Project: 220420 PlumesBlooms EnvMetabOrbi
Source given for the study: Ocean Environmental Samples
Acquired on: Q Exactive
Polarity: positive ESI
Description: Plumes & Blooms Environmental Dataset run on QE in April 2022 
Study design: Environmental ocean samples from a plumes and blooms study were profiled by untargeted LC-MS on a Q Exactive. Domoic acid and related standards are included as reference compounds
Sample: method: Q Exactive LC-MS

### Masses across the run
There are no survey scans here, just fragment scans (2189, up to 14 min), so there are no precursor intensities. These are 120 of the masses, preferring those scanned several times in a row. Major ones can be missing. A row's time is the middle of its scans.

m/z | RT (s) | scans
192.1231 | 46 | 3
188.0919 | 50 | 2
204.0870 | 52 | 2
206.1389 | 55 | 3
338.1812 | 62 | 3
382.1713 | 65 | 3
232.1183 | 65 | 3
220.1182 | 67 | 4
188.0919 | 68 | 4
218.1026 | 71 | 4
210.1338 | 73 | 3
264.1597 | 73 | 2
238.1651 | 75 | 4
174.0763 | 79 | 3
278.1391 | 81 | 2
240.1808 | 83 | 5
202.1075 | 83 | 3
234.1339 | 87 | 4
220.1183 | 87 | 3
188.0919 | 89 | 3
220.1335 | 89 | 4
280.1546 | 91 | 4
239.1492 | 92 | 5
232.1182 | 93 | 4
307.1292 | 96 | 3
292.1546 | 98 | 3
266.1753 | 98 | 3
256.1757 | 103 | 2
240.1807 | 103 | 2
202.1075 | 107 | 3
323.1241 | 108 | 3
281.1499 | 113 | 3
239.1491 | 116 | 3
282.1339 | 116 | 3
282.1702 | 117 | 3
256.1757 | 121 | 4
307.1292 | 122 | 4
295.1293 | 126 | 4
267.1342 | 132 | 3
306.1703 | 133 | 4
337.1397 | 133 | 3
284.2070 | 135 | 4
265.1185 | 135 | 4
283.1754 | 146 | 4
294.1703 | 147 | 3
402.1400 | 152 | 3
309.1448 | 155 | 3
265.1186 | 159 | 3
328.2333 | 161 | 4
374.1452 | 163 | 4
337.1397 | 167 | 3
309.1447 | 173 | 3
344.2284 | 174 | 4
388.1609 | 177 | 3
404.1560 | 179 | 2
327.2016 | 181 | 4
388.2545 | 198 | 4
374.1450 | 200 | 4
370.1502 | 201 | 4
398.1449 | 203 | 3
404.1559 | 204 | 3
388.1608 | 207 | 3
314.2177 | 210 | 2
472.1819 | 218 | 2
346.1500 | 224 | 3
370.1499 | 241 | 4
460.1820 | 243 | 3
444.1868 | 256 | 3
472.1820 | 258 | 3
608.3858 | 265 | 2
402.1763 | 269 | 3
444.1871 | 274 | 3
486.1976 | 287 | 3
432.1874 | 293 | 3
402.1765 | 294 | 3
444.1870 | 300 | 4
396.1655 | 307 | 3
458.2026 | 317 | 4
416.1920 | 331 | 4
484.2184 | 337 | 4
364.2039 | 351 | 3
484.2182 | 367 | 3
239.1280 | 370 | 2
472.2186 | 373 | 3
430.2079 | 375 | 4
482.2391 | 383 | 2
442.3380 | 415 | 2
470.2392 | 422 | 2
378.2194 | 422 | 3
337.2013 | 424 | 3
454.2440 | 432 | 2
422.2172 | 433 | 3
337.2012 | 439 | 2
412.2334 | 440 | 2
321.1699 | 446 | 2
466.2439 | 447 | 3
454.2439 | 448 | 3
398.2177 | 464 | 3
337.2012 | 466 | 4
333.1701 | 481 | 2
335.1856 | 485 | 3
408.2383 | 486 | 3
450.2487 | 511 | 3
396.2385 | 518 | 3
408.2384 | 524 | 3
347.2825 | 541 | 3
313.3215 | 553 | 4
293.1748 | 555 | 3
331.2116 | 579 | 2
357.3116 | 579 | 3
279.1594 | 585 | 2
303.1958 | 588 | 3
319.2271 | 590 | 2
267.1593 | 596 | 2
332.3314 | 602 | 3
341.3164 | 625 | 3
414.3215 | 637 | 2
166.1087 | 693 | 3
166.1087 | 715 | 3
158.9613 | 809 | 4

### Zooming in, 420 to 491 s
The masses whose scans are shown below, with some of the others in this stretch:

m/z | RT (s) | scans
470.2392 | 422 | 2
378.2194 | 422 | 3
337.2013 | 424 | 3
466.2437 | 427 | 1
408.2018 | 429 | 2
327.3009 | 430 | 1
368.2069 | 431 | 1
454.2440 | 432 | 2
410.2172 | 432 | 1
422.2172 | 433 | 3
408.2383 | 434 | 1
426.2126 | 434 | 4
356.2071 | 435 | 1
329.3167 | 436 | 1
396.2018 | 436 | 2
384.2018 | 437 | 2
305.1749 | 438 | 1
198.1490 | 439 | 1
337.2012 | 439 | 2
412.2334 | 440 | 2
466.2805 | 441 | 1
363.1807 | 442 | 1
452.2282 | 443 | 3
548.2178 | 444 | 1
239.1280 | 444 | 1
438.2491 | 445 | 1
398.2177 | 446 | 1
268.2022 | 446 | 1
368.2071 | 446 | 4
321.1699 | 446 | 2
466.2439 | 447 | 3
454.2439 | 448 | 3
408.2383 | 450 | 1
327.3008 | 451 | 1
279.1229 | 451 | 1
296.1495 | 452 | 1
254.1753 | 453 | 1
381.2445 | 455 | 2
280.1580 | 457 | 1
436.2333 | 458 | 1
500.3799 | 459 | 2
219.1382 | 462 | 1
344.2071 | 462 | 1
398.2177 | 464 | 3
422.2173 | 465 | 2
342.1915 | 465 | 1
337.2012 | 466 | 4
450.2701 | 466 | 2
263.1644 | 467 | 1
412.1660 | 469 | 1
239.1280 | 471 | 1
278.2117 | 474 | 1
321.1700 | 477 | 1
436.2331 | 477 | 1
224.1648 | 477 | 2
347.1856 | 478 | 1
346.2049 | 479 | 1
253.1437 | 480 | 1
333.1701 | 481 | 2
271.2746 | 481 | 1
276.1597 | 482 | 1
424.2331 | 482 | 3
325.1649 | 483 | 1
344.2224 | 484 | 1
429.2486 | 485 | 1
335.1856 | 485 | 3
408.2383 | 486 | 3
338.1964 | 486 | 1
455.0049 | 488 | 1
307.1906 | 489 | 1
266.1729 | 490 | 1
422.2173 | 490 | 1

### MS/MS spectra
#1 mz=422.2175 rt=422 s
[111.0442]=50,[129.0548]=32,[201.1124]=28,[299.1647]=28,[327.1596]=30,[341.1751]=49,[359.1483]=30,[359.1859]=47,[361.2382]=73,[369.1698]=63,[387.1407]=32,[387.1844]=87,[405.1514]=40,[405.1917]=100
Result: C22H32NO7+; most likely C22H28O7 as [M+NH4]+. No structure assigned.
Assigned peaks: 405.1917 C22H29O7+ loss of NH3; 369.1698 C22H25O5+ loss of 2 H2O + NH3; 359.1859 C21H27O5+ loss of CH5NO2; 341.1751 C21H25O4+; 327.1596 C20H23O4+; 299.1647 C19H23O3+; 201.1124 C10H17O4+; 129.0548 C6H9O3+; 111.0442 C6H7O2+

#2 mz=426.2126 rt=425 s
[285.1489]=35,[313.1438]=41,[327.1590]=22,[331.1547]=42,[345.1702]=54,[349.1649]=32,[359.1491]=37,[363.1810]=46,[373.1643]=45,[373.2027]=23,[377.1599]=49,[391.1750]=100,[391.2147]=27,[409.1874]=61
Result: C21H32NO8+; most likely C21H28O8 as [M+NH4]+. No structure assigned.
Assigned peaks: 409.1874 C21H29O8+ loss of NH3; 391.1750 C21H27O7+ loss of H2O + NH3; 377.1599 C20H25O7+; 373.1643 C21H25O6+ loss of 2 H2O + NH3; 363.1810 C20H27O6+ loss of CH5NO2; 359.1491 C20H23O6+; 349.1649 C19H25O6+ loss of C2H7NO2; 345.1702 C20H25O5+; 331.1547 C19H23O5+; 327.1590 C20H23O4+; 313.1438 C19H21O4+; 285.1489 C18H21O3+

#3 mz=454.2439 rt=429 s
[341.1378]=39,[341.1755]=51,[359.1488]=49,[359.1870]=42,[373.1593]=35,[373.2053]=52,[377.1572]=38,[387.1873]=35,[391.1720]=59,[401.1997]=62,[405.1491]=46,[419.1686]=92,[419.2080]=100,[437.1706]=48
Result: The ion is C23H36NO8+. A better scan would help confirm this.

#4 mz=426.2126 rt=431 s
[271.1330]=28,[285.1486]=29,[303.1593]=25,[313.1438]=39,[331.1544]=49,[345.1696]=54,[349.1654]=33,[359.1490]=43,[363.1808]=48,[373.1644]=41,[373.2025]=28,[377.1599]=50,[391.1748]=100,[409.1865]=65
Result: C21H32NO8+; most likely C21H28O8 as [M+NH4]+. No structure assigned.
Assigned peaks: 409.1865 C21H29O8+ loss of NH3; 391.1748 C21H27O7+ loss of H2O + NH3; 377.1599 C20H25O7+; 373.1644 C21H25O6+ loss of 2 H2O + NH3; 363.1808 C20H27O6+ loss of CH5NO2; 359.1490 C20H23O6+; 349.1654 C19H25O6+ loss of C2H7NO2; 345.1696 C20H25O5+; 331.1544 C19H23O5+; 313.1438 C19H21O4+; 303.1593 C18H23O4+; 285.1486 C18H21O3+

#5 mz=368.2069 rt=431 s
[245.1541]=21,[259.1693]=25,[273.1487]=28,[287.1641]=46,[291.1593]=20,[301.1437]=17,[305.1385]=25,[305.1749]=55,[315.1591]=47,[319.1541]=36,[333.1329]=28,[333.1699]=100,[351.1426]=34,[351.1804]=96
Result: C19H30NO6+; most likely C19H26O6 as [M+NH4]+. No structure assigned.
Assigned peaks: 351.1804 C19H27O6+ loss of NH3; 333.1699 C19H25O5+ loss of H2O + NH3; 319.1541 C18H23O5+; 315.1591 C19H23O4+ loss of 2 H2O + NH3; 305.1749 C18H25O4+ loss of CH5NO2; 305.1385 C17H21O5+; 301.1437 C18H21O4+; 291.1593 C17H23O4+ loss of C2H7NO2; 287.1641 C18H23O3+; 273.1487 C17H21O3+; 259.1693 C17H23O2+; 245.1541 C16H21O2+

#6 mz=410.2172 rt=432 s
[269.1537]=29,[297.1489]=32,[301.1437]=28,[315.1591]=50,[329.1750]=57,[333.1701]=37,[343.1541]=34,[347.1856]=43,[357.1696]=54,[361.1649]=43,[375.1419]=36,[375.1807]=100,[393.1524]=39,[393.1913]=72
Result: C21H32NO7+; most likely C21H28O7 as [M+NH4]+. No structure assigned.
Assigned peaks: 393.1913 C21H29O7+ loss of NH3; 375.1807 C21H27O6+ loss of H2O + NH3; 361.1649 C20H25O6+; 357.1696 C21H25O5+ loss of 2 H2O + NH3; 347.1856 C20H27O5+ loss of CH5NO2; 343.1541 C20H23O5+; 333.1701 C19H25O5+ loss of C2H7NO2; 329.1750 C20H25O4+; 315.1591 C19H23O4+; 301.1437 C18H21O4+; 297.1489 C19H21O3+; 269.1537 C18H21O2+

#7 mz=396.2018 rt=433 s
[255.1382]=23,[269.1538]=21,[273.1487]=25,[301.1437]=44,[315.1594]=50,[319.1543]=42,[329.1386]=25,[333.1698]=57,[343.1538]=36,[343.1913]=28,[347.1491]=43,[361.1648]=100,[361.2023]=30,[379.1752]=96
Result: C20H30NO7+; most likely C20H26O7 as [M+NH4]+. No structure assigned.
Assigned peaks: 379.1752 C20H27O7+ loss of NH3; 361.1648 C20H25O6+ loss of H2O + NH3; 347.1491 C19H23O6+; 343.1538 C20H23O5+ loss of 2 H2O + NH3; 333.1698 C19H25O5+ loss of CH5NO2; 329.1386 C19H21O5+; 319.1543 C18H23O5+ loss of C2H7NO2; 315.1594 C19H23O4+; 301.1437 C18H21O4+; 273.1487 C17H21O3+; 269.1538 C18H21O2+; 255.1382 C17H19O2+

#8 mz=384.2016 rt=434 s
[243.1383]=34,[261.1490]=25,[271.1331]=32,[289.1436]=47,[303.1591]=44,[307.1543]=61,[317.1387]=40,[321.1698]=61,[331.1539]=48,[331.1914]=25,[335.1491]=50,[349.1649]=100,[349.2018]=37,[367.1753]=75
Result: C19H30NO7+; most likely C19H26O7 as [M+NH4]+. No structure assigned.
Assigned peaks: 367.1753 C19H27O7+ loss of NH3; 349.1649 C19H25O6+ loss of H2O + NH3; 335.1491 C18H23O6+; 331.1539 C19H23O5+ loss of 2 H2O + NH3; 321.1698 C18H25O5+ loss of CH5NO2; 317.1387 C18H21O5+; 307.1543 C17H23O5+ loss of C2H7NO2; 303.1591 C18H23O4+; 289.1436 C17H21O4+; 271.1331 C17H19O3+; 261.1490 C16H21O3+; 243.1383 C16H19O2+

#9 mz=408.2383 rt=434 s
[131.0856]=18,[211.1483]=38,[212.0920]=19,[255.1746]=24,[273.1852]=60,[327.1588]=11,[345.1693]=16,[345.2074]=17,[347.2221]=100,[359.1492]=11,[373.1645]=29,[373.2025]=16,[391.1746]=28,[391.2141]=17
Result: C22H34NO6+; most likely C22H30O6 as [M+NH4]+. No structure assigned.
Assigned peaks: 373.2025 C22H29O5+ loss of H2O + NH3; 347.2221 C21H31O4+ loss of CH3NO2; 345.2074 C21H29O4+ loss of CH5NO2; 345.1693 C20H25O5+; 327.1588 C20H23O4+; 273.1852 C18H25O2+; 255.1746 C18H23O+; 212.0920 C10H14NO4+; 211.1483 C16H19+; 131.0856 C10H11+

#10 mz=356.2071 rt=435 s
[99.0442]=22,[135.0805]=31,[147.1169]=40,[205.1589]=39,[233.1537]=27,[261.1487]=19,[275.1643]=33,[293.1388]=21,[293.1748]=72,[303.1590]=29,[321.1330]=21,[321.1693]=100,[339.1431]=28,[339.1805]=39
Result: C18H30NO6+; most likely C18H26O6 as [M+NH4]+. No structure assigned.
Assigned peaks: 339.1805 C18H27O6+ loss of NH3; 321.1693 C18H25O5+ loss of H2O + NH3; 303.1590 C18H23O4+ loss of 2 H2O + NH3; 293.1748 C17H25O4+ loss of CH5NO2; 293.1388 C16H21O5+; 275.1643 C17H23O3+; 261.1487 C16H21O3+; 233.1537 C15H21O2+; 205.1589 C14H21O+; 147.1169 C11H15+; 135.0805 C9H11O+; 99.0442 C5H7O2+

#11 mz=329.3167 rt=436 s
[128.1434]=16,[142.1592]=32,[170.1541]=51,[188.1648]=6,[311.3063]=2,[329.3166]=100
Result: C19H41N2O2+; most likely C19H40N2O2 as [M+H]+. No structure assigned.
Assigned peaks: 329.3166 C19H41N2O2+ precursor; 311.3063 C19H39N2O+ loss of H2O; 188.1648 C10H22NO2+; 170.1541 C10H20NO+; 142.1592 C9H20N+; 128.1434 C8H18N+

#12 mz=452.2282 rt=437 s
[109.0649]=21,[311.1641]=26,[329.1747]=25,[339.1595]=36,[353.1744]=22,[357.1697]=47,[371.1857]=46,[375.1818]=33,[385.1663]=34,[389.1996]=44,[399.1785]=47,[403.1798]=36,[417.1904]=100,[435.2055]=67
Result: C23H34NO8+; most likely C23H30O8 as [M+NH4]+. No structure assigned.
Assigned peaks: 417.1904 C23H29O7+ loss of H2O + NH3; 385.1663 C22H25O6+; 375.1818 C21H27O6+ loss of C2H7NO2; 371.1857 C22H27O5+; 357.1697 C21H25O5+; 353.1744 C22H25O4+; 339.1595 C21H23O4+; 329.1747 C20H25O4+; 311.1641 C20H23O3+; 109.0649 C7H9O+

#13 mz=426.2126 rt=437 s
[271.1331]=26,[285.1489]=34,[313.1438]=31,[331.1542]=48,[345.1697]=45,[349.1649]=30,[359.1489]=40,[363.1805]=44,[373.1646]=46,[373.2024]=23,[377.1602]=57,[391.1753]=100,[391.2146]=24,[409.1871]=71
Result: C21H32NO8+; most likely C21H28O8 as [M+NH4]+. No structure assigned.
Assigned peaks: 409.1871 C21H29O8+ loss of NH3; 391.1753 C21H27O7+ loss of H2O + NH3; 377.1602 C20H25O7+; 373.1646 C21H25O6+ loss of 2 H2O + NH3; 363.1805 C20H27O6+ loss of CH5NO2; 359.1489 C20H23O6+; 349.1649 C19H25O6+ loss of C2H7NO2; 345.1697 C20H25O5+; 331.1542 C19H23O5+; 313.1438 C19H21O4+; 285.1489 C18H21O3+

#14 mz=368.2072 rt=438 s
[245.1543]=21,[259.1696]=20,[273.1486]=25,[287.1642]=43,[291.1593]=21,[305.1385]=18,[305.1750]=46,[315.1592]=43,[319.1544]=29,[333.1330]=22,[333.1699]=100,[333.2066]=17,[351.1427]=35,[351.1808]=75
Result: C19H30NO6+; most likely C19H26O6 as [M+NH4]+. No structure assigned.
Assigned peaks: 351.1808 C19H27O6+ loss of NH3; 333.1699 C19H25O5+ loss of H2O + NH3; 319.1544 C18H23O5+; 315.1592 C19H23O4+ loss of 2 H2O + NH3; 305.1750 C18H25O4+ loss of CH5NO2; 305.1385 C17H21O5+; 291.1593 C17H23O4+ loss of C2H7NO2; 287.1642 C18H23O3+; 273.1486 C17H21O3+; 259.1696 C17H23O2+; 245.1543 C16H21O2+

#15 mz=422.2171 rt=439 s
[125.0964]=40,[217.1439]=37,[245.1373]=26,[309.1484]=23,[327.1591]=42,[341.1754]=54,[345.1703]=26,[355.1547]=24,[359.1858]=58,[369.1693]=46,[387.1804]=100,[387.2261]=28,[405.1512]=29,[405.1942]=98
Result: The ion is C22H32NO7+.
Assigned peaks: 387.1804 C22H27O6+ loss of H2O + NH3; 369.1693 C22H25O5+ loss of 2 H2O + NH3; 359.1858 C21H27O5+ loss of CH5NO2; 355.1547 C21H23O5+; 345.1703 C20H25O5+ loss of C2H7NO2; 341.1754 C21H25O4+; 327.1591 C20H23O4+; 309.1484 C20H21O3+; 217.1439 C11H21O4+; 125.0964 C8H13O+

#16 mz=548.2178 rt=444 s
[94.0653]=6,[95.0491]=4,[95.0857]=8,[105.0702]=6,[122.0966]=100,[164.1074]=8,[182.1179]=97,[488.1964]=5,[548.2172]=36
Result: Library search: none. Tentative formulas, best first: C24H40NO9P2+, score 0.50; C20H38NO16+, score 0.14. Under C24H40NO9P2+: fragments: 488.1964 C22H36NO7P2+, 182.1179 C10H16NO2+, 164.1074 C10H14NO+, 122.0966 C8H12N+, 105.0702 C8H9+, 95.0857 C7H11+, 95.0491 C6H7O+, 94.0653 C6H8N+.

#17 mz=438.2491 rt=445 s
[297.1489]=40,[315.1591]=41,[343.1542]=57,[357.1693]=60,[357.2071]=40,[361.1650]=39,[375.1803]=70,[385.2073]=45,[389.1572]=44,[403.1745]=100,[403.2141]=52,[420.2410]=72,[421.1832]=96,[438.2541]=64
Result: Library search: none. Formula: undetermined.

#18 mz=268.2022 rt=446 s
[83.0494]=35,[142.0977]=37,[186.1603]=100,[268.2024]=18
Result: Best ion formula, uncertain: C14H26N3O2+.
Assigned peaks: 268.2024 C14H26N3O2+ precursor; 186.1603 C9H20N3O+ loss of C5H6O; 142.0977 C6H12N3O+; 83.0494 C5H7O+

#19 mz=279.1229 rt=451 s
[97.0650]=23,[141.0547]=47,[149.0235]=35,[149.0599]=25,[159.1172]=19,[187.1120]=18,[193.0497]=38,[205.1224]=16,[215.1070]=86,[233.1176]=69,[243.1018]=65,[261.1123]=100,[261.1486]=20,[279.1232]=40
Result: The ion is C15H19O5+.
Assigned peaks: 279.1232 C15H19O5+ precursor; 261.1123 C15H17O4+ loss of H2O; 243.1018 C15H15O3+ loss of 2 H2O; 233.1176 C14H17O3+ loss of CH2O2; 215.1070 C14H15O2+ loss of CH2O2 + H2O; 205.1224 C13H17O2+ loss of C2H2O3; 193.0497 C10H9O4+ loss of C5H10O; 187.1120 C13H15O+ loss of C2H4O4; 159.1172 C12H15+; 149.0599 C9H9O2+; 149.0235 C8H5O3+; 141.0547 C7H9O3+; 97.0650 C6H9O+

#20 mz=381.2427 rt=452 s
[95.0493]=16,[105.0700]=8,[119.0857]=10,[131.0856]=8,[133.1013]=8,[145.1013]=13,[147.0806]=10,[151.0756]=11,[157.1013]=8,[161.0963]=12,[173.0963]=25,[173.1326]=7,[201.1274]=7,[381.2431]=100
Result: The ion is C25H33O3+.
Assigned peaks: 381.2431 C25H33O3+ precursor; 201.1274 C14H17O+; 173.1326 C13H17+; 173.0963 C12H13O+; 161.0963 C11H13O+; 157.1013 C12H13+; 151.0756 C9H11O2+; 147.0806 C10H11O+; 145.1013 C11H13+; 133.1013 C10H13+; 131.0856 C10H11+; 119.0857 C9H11+; 105.0700 C8H9+; 95.0493 C6H7O+

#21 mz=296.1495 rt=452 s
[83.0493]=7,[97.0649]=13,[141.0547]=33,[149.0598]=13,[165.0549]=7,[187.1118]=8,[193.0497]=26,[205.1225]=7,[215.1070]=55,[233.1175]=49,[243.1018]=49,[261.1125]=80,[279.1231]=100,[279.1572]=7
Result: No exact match. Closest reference: Ambrosic acid, C=C(C(=O)O)C1CC2(C)C(=O)CCC23OC1CC3C ([M+NH4]+ 282.1700), shifted by +13.9793 (+O -H2). Ion C15H22NO5+, neutral C15H18O5. Treat the relationship as a lead only.
Assigned peaks: 279.1231 C15H19O5+ loss of NH3; 261.1125 C15H17O4+ loss of H2O + NH3; 243.1018 C15H15O3+ loss of 2 H2O + NH3; 233.1175 C14H17O3+ loss of CH5NO2; 215.1070 C14H15O2+; 205.1225 C13H17O2+ loss of C2H5NO3; 187.1118 C13H15O+; 141.0547 C7H9O3+

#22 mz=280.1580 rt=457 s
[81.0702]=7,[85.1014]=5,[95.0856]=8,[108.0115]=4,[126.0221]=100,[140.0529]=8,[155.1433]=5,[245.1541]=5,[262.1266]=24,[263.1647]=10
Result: C12H25NO4S, [M+H]+: Tau-C10:0 or an isomer (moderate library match). O=S(=O)(O)CCNC(=O)CCCCCCCCC.
Assigned peaks: 155.1433 C10H19O+; 126.0221 C2H8NO3S+; 108.0115 C2H6NO2S+; 95.0856 C7H11+; 85.1014 C6H13+; 81.0702 C6H9+

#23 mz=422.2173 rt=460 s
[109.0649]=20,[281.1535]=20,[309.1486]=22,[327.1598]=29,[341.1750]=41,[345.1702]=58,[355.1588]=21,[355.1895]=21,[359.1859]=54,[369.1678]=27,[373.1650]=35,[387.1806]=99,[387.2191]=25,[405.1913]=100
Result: C22H32NO7+; most likely C22H28O7 as [M+NH4]+. No structure assigned.
Assigned peaks: 405.1913 C22H29O7+ loss of NH3; 387.1806 C22H27O6+ loss of H2O + NH3; 373.1650 C21H25O6+; 359.1859 C21H27O5+ loss of CH5NO2; 345.1702 C20H25O5+ loss of C2H7NO2; 341.1750 C21H25O4+; 327.1598 C20H23O4+; 309.1486 C20H21O3+; 281.1535 C19H21O2+; 109.0649 C7H9O+

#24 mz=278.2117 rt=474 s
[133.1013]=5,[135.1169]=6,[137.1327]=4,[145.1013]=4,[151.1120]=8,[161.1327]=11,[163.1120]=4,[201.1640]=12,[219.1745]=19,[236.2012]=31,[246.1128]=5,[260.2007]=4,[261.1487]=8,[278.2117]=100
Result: C17H28NO2+; most likely C17H27NO2 as [M+H]+. No structure assigned.
Assigned peaks: 278.2117 C17H28NO2+ precursor; 260.2007 C17H26NO+ loss of H2O; 236.2012 C15H26NO+ loss of C2H2O; 219.1745 C15H23O+ loss of C2H5NO; 201.1640 C15H21+ loss of C2H7NO2; 163.1120 C11H15O+; 161.1327 C12H17+; 151.1120 C10H15O+; 145.1013 C11H13+; 137.1327 C10H17+; 135.1169 C10H15+; 133.1013 C10H13+

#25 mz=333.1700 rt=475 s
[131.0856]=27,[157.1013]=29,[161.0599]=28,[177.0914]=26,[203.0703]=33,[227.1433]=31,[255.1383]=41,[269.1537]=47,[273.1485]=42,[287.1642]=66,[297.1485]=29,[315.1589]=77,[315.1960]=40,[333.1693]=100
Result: The ion is C19H25O5+.
Assigned peaks: 333.1693 C19H25O5+ precursor; 315.1589 C19H23O4+ loss of H2O; 297.1485 C19H21O3+ loss of 2 H2O; 287.1642 C18H23O3+ loss of CH2O2; 273.1485 C17H21O3+ loss of C2H4O2; 269.1537 C18H21O2+ loss of CH2O2 + H2O; 255.1383 C17H19O2+ loss of C2H6O3; 227.1433 C16H19O+; 203.0703 C12H11O3+; 177.0914 C11H13O2+; 161.0599 C10H9O2+; 157.1013 C12H13+; 131.0856 C10H11+

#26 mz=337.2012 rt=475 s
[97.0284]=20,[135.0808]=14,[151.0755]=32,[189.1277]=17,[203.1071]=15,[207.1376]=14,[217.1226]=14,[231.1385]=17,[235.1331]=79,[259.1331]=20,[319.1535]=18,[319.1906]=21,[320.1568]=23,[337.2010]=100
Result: The ion is C19H29O5+. A better scan would help confirm this.
Assigned peaks: 337.2010 C19H29O5+ precursor; 319.1906 C19H27O4+ loss of H2O; 259.1331 C16H19O3+; 235.1331 C14H19O3+; 231.1385 C15H19O2+; 217.1226 C14H17O2+; 207.1376 C13H19O2+; 203.1071 C13H15O2+; 189.1277 C13H17O+; 151.0755 C9H11O2+; 135.0808 C9H11O+; 97.0284 C5H5O2+

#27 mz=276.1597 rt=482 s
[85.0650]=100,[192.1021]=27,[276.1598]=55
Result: The ion is C16H22NO3+.
Assigned peaks: 276.1598 C16H22NO3+ precursor; 192.1021 C11H14NO2+ loss of C5H8O; 85.0650 C5H9O+

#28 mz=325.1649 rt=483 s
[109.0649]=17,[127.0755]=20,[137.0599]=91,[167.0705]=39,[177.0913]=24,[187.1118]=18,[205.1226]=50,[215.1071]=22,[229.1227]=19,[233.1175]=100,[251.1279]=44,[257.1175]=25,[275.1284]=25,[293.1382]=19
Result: C17H25O6+; most likely C17H24O6 as [M+H]+. No structure assigned.
Assigned peaks: 293.1382 C16H21O5+ loss of CH4O; 275.1284 C16H19O4+; 257.1175 C16H17O3+; 251.1279 C14H19O4+ loss of C3H6O2; 233.1175 C14H17O3+ loss of C3H8O3; 229.1227 C15H17O2+; 215.1071 C14H15O2+; 205.1226 C13H17O2+; 187.1118 C13H15O+; 177.0913 C11H13O2+; 167.0705 C9H11O3+; 137.0599 C8H9O2+; 127.0755 C7H11O2+; 109.0649 C7H9O+

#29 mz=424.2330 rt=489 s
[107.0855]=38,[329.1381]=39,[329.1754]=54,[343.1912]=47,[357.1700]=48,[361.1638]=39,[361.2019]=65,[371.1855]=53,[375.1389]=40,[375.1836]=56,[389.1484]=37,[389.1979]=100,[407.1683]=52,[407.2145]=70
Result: C22H34NO7+; most likely C22H30O7 as [M+NH4]+. No structure assigned.
Assigned peaks: 371.1855 C22H27O5+ loss of 2 H2O + NH3; 361.2019 C21H29O5+ loss of CH5NO2; 357.1700 C21H25O5+; 343.1912 C21H27O4+; 329.1754 C20H25O4+; 329.1381 C19H21O5+; 107.0855 C8H11+

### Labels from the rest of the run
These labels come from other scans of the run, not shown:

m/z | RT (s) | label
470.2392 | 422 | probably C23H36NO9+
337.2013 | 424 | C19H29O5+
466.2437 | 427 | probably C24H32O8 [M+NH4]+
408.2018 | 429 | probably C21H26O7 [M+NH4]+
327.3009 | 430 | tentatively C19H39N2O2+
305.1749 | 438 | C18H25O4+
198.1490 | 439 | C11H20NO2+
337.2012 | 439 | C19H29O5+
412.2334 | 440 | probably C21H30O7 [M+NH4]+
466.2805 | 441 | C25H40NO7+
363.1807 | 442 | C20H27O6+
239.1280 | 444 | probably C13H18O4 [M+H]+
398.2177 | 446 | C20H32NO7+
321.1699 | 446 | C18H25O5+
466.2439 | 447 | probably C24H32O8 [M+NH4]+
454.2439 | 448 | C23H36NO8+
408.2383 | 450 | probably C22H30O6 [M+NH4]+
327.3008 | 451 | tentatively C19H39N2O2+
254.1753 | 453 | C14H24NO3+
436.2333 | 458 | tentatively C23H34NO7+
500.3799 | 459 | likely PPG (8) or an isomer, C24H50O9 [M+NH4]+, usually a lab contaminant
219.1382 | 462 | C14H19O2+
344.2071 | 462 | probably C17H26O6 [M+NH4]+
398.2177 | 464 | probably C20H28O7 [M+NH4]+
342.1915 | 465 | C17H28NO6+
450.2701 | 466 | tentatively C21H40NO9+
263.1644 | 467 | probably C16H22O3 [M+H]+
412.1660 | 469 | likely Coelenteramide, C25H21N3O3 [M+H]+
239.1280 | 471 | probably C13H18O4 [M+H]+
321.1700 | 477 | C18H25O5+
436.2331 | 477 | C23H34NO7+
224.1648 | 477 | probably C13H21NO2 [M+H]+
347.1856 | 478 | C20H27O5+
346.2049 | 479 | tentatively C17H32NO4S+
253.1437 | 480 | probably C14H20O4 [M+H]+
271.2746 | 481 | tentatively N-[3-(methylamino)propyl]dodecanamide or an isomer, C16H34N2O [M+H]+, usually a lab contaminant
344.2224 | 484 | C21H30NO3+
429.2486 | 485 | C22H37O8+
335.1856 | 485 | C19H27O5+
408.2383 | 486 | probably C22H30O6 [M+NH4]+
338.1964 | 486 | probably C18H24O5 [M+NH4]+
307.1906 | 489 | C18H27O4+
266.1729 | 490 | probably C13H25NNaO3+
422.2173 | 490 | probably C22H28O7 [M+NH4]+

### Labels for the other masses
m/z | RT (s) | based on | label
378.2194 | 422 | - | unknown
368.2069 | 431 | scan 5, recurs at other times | probably C19H26O6 [M+NH4]+ (perhaps background, or a peak's tail)
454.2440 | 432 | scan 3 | probably C23H36NO8+
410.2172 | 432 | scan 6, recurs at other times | probably C21H28O7 [M+NH4]+ (perhaps background, or a peak's tail)
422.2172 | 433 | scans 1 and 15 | probably C22H28O7 [M+NH4]+
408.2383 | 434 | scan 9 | probably C22H30O6 [M+NH4]+
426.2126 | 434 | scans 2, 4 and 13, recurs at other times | probably C21H28O8 [M+NH4]+ (perhaps background, or a peak's tail)
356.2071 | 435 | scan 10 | probably C18H26O6 [M+NH4]+
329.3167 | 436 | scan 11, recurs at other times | probably C19H40N2O2 [M+H]+ (perhaps background, or a peak's tail)
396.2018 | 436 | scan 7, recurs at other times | probably C20H26O7 [M+NH4]+ (perhaps background, or a peak's tail)
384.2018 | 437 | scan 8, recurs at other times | probably C19H26O7 [M+NH4]+ (perhaps background, or a peak's tail)
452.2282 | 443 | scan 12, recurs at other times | probably C23H30O8 [M+NH4]+ (perhaps background, or a peak's tail)
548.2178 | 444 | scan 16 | unknown
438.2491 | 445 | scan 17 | unknown
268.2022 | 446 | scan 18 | tentatively C14H26N3O2+
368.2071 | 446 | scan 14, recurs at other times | probably C19H26O6 [M+NH4]+ (perhaps background, or a peak's tail)
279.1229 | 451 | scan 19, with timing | probably [M+H]+ of the molecule that gives 296.1495 (C15H18O5)
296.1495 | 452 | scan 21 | probably C15H18O5 [M+NH4]+
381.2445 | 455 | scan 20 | C25H33O3+
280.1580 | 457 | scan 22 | tentatively Tau-C10:0 or an isomer, C12H25NO4S [M+H]+
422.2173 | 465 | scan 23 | probably C22H28O7 [M+NH4]+
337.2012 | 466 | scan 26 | probably C19H29O5+
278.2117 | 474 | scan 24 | probably C17H27NO2 [M+H]+
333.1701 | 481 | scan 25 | C19H25O5+
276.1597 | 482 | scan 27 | C16H22NO3+
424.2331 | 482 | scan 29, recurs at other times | probably C22H30O7 [M+NH4]+ (perhaps background, or a peak's tail)
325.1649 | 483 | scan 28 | probably C17H24O6 [M+H]+
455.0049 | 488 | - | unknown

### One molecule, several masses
- At 452 s, 2 masses probably come from one molecule, C15H18O5: 296.1495 [M+NH4]+ and 279.1229 [M+H]+.